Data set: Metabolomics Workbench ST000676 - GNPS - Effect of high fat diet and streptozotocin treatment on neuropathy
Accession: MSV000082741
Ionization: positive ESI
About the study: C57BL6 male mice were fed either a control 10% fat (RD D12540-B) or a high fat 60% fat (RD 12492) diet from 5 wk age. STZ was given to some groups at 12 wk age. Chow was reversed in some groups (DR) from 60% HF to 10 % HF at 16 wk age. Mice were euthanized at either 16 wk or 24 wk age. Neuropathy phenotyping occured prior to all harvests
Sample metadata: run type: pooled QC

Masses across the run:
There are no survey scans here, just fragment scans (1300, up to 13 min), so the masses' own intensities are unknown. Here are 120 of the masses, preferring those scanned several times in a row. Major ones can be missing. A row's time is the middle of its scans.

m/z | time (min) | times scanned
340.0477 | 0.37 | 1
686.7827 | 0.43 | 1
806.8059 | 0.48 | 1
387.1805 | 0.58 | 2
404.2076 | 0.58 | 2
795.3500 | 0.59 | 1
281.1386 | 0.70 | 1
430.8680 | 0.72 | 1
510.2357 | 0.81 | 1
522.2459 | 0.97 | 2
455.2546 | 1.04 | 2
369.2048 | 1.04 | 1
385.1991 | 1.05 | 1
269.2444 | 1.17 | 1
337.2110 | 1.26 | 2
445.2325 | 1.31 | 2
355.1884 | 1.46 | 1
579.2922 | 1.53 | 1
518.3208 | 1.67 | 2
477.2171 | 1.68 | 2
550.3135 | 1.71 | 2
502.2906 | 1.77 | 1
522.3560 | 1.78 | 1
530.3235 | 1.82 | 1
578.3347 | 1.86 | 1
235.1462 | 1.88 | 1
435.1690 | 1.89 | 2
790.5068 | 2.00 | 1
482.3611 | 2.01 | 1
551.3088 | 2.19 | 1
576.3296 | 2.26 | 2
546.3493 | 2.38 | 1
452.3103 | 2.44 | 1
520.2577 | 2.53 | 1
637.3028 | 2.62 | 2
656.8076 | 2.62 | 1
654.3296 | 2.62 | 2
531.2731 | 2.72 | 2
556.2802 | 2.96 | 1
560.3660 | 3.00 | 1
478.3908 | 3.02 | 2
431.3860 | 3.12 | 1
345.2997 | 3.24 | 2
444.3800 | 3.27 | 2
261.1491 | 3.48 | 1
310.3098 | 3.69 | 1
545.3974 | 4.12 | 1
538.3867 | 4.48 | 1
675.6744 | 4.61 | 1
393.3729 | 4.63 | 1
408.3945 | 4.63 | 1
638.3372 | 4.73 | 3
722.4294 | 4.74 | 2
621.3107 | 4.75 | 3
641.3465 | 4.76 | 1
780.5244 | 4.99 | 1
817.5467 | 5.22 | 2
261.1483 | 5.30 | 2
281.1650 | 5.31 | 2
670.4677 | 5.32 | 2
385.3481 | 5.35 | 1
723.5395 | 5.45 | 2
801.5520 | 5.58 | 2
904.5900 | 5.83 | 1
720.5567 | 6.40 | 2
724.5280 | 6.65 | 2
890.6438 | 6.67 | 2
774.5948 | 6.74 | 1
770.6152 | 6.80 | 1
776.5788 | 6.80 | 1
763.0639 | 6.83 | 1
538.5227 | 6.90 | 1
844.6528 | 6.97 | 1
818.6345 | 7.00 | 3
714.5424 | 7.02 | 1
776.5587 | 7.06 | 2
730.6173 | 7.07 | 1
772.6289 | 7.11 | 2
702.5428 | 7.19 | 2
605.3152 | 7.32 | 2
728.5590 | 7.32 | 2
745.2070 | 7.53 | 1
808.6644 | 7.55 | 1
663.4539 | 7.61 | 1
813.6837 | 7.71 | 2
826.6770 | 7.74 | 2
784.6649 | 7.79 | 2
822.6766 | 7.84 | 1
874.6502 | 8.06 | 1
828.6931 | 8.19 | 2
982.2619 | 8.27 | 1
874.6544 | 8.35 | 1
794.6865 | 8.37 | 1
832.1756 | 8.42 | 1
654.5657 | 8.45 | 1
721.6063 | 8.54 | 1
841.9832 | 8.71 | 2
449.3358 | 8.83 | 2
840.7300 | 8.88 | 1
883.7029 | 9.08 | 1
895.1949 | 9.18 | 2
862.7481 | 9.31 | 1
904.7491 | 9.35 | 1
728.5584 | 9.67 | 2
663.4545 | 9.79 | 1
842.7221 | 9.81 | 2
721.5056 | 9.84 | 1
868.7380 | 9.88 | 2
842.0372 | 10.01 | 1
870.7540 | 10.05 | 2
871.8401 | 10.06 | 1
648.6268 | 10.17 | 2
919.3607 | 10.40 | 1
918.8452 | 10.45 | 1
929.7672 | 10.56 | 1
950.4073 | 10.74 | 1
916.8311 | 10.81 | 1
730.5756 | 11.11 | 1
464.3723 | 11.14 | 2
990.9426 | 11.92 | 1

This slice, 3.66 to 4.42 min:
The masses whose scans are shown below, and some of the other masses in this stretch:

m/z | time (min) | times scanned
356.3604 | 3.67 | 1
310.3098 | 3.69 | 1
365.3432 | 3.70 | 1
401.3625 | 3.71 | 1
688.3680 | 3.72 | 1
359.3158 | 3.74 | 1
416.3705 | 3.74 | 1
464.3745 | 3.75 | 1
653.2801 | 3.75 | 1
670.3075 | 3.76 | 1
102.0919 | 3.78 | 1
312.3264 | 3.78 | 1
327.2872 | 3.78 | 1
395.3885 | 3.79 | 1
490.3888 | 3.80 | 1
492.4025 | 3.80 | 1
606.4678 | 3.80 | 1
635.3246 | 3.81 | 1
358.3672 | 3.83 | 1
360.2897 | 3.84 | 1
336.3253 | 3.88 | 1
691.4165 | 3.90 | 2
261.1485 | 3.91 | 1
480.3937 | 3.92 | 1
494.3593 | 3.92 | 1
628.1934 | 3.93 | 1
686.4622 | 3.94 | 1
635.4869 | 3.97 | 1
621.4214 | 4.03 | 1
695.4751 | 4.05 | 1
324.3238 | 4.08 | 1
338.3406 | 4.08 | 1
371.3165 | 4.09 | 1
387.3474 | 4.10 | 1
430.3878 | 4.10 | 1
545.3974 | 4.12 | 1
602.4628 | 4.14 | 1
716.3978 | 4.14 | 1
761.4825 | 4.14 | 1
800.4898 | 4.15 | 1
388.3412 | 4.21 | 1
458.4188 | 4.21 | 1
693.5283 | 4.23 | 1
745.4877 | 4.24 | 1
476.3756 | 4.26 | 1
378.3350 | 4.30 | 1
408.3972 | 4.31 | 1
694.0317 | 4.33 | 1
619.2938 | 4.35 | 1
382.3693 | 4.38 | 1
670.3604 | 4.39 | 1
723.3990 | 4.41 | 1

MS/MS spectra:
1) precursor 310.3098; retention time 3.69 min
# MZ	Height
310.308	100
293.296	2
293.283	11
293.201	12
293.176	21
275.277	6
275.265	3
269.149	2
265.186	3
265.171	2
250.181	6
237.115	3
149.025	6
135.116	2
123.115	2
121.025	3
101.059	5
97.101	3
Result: Composition C20H40NO+; not identified further. This scan alone may not settle the call.

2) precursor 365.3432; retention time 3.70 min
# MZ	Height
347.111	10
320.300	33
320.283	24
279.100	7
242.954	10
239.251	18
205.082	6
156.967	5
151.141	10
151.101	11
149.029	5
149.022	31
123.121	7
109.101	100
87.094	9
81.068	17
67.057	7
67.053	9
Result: Low-mass fragments fit 109.101 C8H13+, 67.053 C5H7+. No confident formula. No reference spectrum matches.

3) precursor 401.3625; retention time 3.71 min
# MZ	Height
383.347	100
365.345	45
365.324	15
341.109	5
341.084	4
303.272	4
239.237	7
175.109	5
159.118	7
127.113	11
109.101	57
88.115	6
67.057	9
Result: Best ion formula, uncertain: C24H49O4+. This ion alone may not settle the call.

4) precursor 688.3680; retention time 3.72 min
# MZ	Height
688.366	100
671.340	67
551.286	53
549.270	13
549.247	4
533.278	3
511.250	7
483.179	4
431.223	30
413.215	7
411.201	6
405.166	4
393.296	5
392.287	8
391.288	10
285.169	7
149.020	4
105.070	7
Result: Mass differences fit NH3 to 671.340. Low-mass fragments fit 105.070 C8H9+. No confident formula. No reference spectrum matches.

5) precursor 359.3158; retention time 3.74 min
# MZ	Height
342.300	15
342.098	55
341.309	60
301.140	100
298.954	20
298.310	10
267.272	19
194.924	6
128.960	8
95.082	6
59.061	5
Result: Composition C21H43O4+; not identified further. This scan alone may not settle the call.

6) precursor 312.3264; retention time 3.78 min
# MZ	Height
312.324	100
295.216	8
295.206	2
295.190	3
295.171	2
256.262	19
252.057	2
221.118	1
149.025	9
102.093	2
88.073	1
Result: Best ion formula, uncertain: C20H42NO+.

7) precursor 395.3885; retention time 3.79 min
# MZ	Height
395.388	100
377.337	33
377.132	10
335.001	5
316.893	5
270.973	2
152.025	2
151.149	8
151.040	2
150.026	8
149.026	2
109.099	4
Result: Best ion formula, uncertain: C26H51O2+. This scan alone may not settle the call.

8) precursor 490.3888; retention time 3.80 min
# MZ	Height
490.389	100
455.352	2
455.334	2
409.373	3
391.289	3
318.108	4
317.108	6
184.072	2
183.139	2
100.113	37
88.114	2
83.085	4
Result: C30H52NO4+; most likely C30H51NO4 as [M+H]+. No structure assigned. Estimated probability 0.84.
Peaks: 490.389 C30H52NO4+ precursor; 455.352 C30H47O3+ (H2O + NH3 lost); 183.139 C11H19O2+; 100.113 C6H14N+; 83.085 C6H11+

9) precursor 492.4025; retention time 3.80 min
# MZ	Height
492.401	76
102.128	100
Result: Best ion formula, uncertain: C30H54NO4+. Estimated probability 0.81.

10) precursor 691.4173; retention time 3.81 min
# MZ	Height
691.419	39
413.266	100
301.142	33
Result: Composition C40H60NaO8+; not identified further. This scan alone may not settle the call. Estimated probability 0.93.

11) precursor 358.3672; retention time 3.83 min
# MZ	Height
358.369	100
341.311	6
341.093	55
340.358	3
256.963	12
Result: Best ion formula, uncertain: C22H48NO2+.

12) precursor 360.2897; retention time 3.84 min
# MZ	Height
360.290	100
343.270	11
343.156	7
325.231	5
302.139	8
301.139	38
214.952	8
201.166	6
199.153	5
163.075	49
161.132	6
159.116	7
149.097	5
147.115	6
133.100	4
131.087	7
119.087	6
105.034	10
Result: Best ion formula, uncertain: C23H38NO2+. This scan alone may not settle the call.

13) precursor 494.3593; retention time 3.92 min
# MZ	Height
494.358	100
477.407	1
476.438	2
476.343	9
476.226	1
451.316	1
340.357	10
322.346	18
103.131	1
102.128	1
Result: Probably LPE O-20:1, C25H52NO6P, as [M+H]+. Estimated probability 0.88.
Peaks: 494.358 C25H53NO6P+ precursor; 451.316 C23H48O6P+ (C2H5N lost); 340.357 C22H46NO+; 322.346 C22H44N+; 102.128 C6H16N+

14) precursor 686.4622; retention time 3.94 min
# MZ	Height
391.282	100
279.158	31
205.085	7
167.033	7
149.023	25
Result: Best ion formula, uncertain: C40H64NO8+. This ion alone may not settle the call. Estimated probability 0.76.
Peaks: 391.282 C24H39O4+; 279.158 C16H23O4+; 205.085 C12H13O3+; 149.023 C8H5O3+

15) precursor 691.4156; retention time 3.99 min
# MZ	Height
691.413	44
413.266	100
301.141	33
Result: Best ion formula, uncertain: C40H60NaO8+. This scan alone may not settle the call. Estimated probability 0.89.
Peaks: 691.413 C40H60NaO8+ precursor; 301.141 C16H22NaO4+

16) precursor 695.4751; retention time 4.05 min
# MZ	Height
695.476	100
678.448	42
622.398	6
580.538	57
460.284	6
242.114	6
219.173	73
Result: Best ion formula, uncertain: C40H63N4O6+. Estimated probability 0.67.
Peaks: 695.476 C40H63N4O6+ precursor; 678.448 C40H60N3O6+ (NH3 lost); 460.284 C30H38NO3+; 219.173 C15H23O+

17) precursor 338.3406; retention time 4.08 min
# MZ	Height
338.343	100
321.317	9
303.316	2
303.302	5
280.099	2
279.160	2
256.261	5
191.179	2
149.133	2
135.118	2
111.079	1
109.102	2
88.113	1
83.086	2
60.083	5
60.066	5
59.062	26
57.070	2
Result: Composition C22H44NO+; not identified further. This scan alone may not settle the call.

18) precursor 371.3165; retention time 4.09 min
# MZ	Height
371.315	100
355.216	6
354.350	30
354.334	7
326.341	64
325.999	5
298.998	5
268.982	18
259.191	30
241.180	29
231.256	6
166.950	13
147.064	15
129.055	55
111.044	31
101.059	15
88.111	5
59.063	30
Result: C22H43O4+; most likely C22H42O4 as [M+H]+. No structure assigned. Estimated probability 0.95. Class: Fatty Acyls.
Peaks: 371.315 C22H43O4+ precursor; 259.191 C14H27O4+; 241.180 C14H25O3+; 147.064 C6H11O4+; 129.055 C6H9O3+; 111.044 C6H7O2+; 101.059 C5H9O2+

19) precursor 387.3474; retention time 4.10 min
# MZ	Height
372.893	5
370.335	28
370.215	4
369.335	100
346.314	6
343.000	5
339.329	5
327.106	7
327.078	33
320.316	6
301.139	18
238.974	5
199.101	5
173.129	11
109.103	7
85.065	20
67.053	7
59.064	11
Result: C23H47O4+; most likely C23H46O4 as [M+H]+. No structure assigned. Estimated probability 0.76.
Peaks: 369.335 C23H45O3+ (H2O lost); 85.065 C5H9O+

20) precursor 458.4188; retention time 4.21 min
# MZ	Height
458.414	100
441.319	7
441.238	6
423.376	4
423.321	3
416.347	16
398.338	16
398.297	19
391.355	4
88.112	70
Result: Low-mass fragments fit 88.112 C5H14N+. Candidate ion formulas, none certain: C27H56NO4+ 0.52. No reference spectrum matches.

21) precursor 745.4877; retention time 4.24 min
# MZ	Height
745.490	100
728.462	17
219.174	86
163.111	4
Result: [M+NH4]+ of C44H61N3O6; best candidate, uncertain: CC(C)(C)c1cc(Cn2c(=O)n(Cc3cc(C(C)(C)C)c(O)c(C(C)(C)C)c3)c(=O)n(Cc3cc(C(C)(C)C)c(O)c(C(C)(C)C)c3)c2=O)ccc1O. Estimated probability 0.67. Class: Benzene and substituted derivatives.
Chance of each structure for C44H61N3O6 [M+NH4]+: CC(C)(C)c1cc(Cn2c(=O)n(Cc3cc(C(C)(C)C)c(O)c(C(C)(C)C)c3)c(=O)n(Cc3cc(C(C)(C)C)c(O)c(C(C)(C)C)c3)c2=O)ccc1O (0.67); other (0.33)
Peaks: 745.490 C44H65N4O6+ precursor; 728.462 C44H62N3O6+ (NH3 lost); 219.174 C15H23O+; 163.111 C11H15O+

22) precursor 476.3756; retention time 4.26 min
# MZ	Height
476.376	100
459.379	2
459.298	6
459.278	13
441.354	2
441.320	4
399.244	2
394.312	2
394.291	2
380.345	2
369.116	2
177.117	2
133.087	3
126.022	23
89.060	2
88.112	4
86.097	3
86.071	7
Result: [M+H]+ of C26H53NO4S; probably N-tetracosanoyl-taurine, CCCCCCCCCCCCCCCCCCCCCCCC(=O)NCCS(=O)(=O)O or a near isomer.

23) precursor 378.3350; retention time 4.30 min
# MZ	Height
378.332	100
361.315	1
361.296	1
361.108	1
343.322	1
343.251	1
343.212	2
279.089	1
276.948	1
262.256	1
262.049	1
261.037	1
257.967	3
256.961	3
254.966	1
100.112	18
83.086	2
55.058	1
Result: Low-mass fragments fit 100.112 C6H14N+, 83.086 C6H11+. Candidate ion formulas, none certain: C24H44NO2+ 0.12. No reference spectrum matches.

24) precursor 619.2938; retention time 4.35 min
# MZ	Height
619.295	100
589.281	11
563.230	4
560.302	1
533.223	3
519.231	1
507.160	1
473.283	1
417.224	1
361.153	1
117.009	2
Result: Mass differences fit CH2O to 589.281, C4H8 to 563.230. No confident formula. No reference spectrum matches.

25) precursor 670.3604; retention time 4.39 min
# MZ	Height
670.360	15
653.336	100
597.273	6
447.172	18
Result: Mass differences fit NH3 to 653.336. Candidate ion formulas, none certain: C41H47F3N3O2+ 0.10. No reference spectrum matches.

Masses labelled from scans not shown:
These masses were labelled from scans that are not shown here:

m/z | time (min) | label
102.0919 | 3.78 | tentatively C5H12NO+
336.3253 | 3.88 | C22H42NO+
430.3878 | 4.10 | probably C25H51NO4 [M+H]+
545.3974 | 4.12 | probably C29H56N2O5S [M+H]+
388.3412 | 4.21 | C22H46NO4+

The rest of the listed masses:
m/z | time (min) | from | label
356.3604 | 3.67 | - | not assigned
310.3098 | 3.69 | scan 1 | probably C20H40NO+
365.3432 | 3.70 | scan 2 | not assigned
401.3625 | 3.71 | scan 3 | tentatively C24H49O4+
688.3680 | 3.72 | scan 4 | not assigned
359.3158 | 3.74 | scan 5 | probably C21H43O4+
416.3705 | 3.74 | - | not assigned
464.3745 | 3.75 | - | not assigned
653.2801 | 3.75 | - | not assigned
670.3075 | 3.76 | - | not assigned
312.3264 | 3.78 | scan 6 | tentatively C20H42NO+
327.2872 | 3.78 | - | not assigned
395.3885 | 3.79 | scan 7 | tentatively C26H51O2+
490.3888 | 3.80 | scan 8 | probably C30H51NO4 [M+H]+
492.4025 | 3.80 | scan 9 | tentatively C30H54NO4+
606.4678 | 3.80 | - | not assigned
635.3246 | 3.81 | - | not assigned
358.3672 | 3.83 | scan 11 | tentatively C22H48NO2+
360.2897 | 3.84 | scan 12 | tentatively C23H38NO2+
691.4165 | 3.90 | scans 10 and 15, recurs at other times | probably C40H60NaO8+ (perhaps background, or a peak's tail)
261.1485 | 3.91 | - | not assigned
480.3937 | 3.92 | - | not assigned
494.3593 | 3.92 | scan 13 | likely LPE O-20:1, C25H52NO6P [M+H]+
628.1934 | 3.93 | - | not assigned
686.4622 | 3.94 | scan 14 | tentatively C40H64NO8+
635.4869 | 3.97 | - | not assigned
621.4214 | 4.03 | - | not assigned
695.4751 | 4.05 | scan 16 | tentatively C40H63N4O6+
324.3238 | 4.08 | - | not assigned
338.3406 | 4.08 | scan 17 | probably C22H44NO+
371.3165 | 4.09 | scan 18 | probably C22H42O4 [M+H]+
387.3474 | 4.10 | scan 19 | probably C23H46O4 [M+H]+
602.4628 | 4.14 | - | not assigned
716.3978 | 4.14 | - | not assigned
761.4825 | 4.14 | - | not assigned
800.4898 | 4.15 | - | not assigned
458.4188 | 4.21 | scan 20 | not assigned
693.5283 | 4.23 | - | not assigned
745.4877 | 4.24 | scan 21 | tentatively CC(C)(C)c1cc(Cn2c(=O)n(Cc3cc(C(C)(C)C)c(O)c(C(C)(C)C)c3)c(=O)n(Cc3cc(C(C)(C)C)c(O)c(C(C)(C)C)c3)c2=O)ccc1O, C44H61N3O6 [M+NH4]+, usually a lab contaminant
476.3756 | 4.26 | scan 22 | likely N-tetracosanoyl-taurine or an isomer, C26H53NO4S [M+H]+
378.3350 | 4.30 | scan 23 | not assigned
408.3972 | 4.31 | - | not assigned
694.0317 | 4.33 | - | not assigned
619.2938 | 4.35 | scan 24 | not assigned
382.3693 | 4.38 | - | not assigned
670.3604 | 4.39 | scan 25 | not assigned
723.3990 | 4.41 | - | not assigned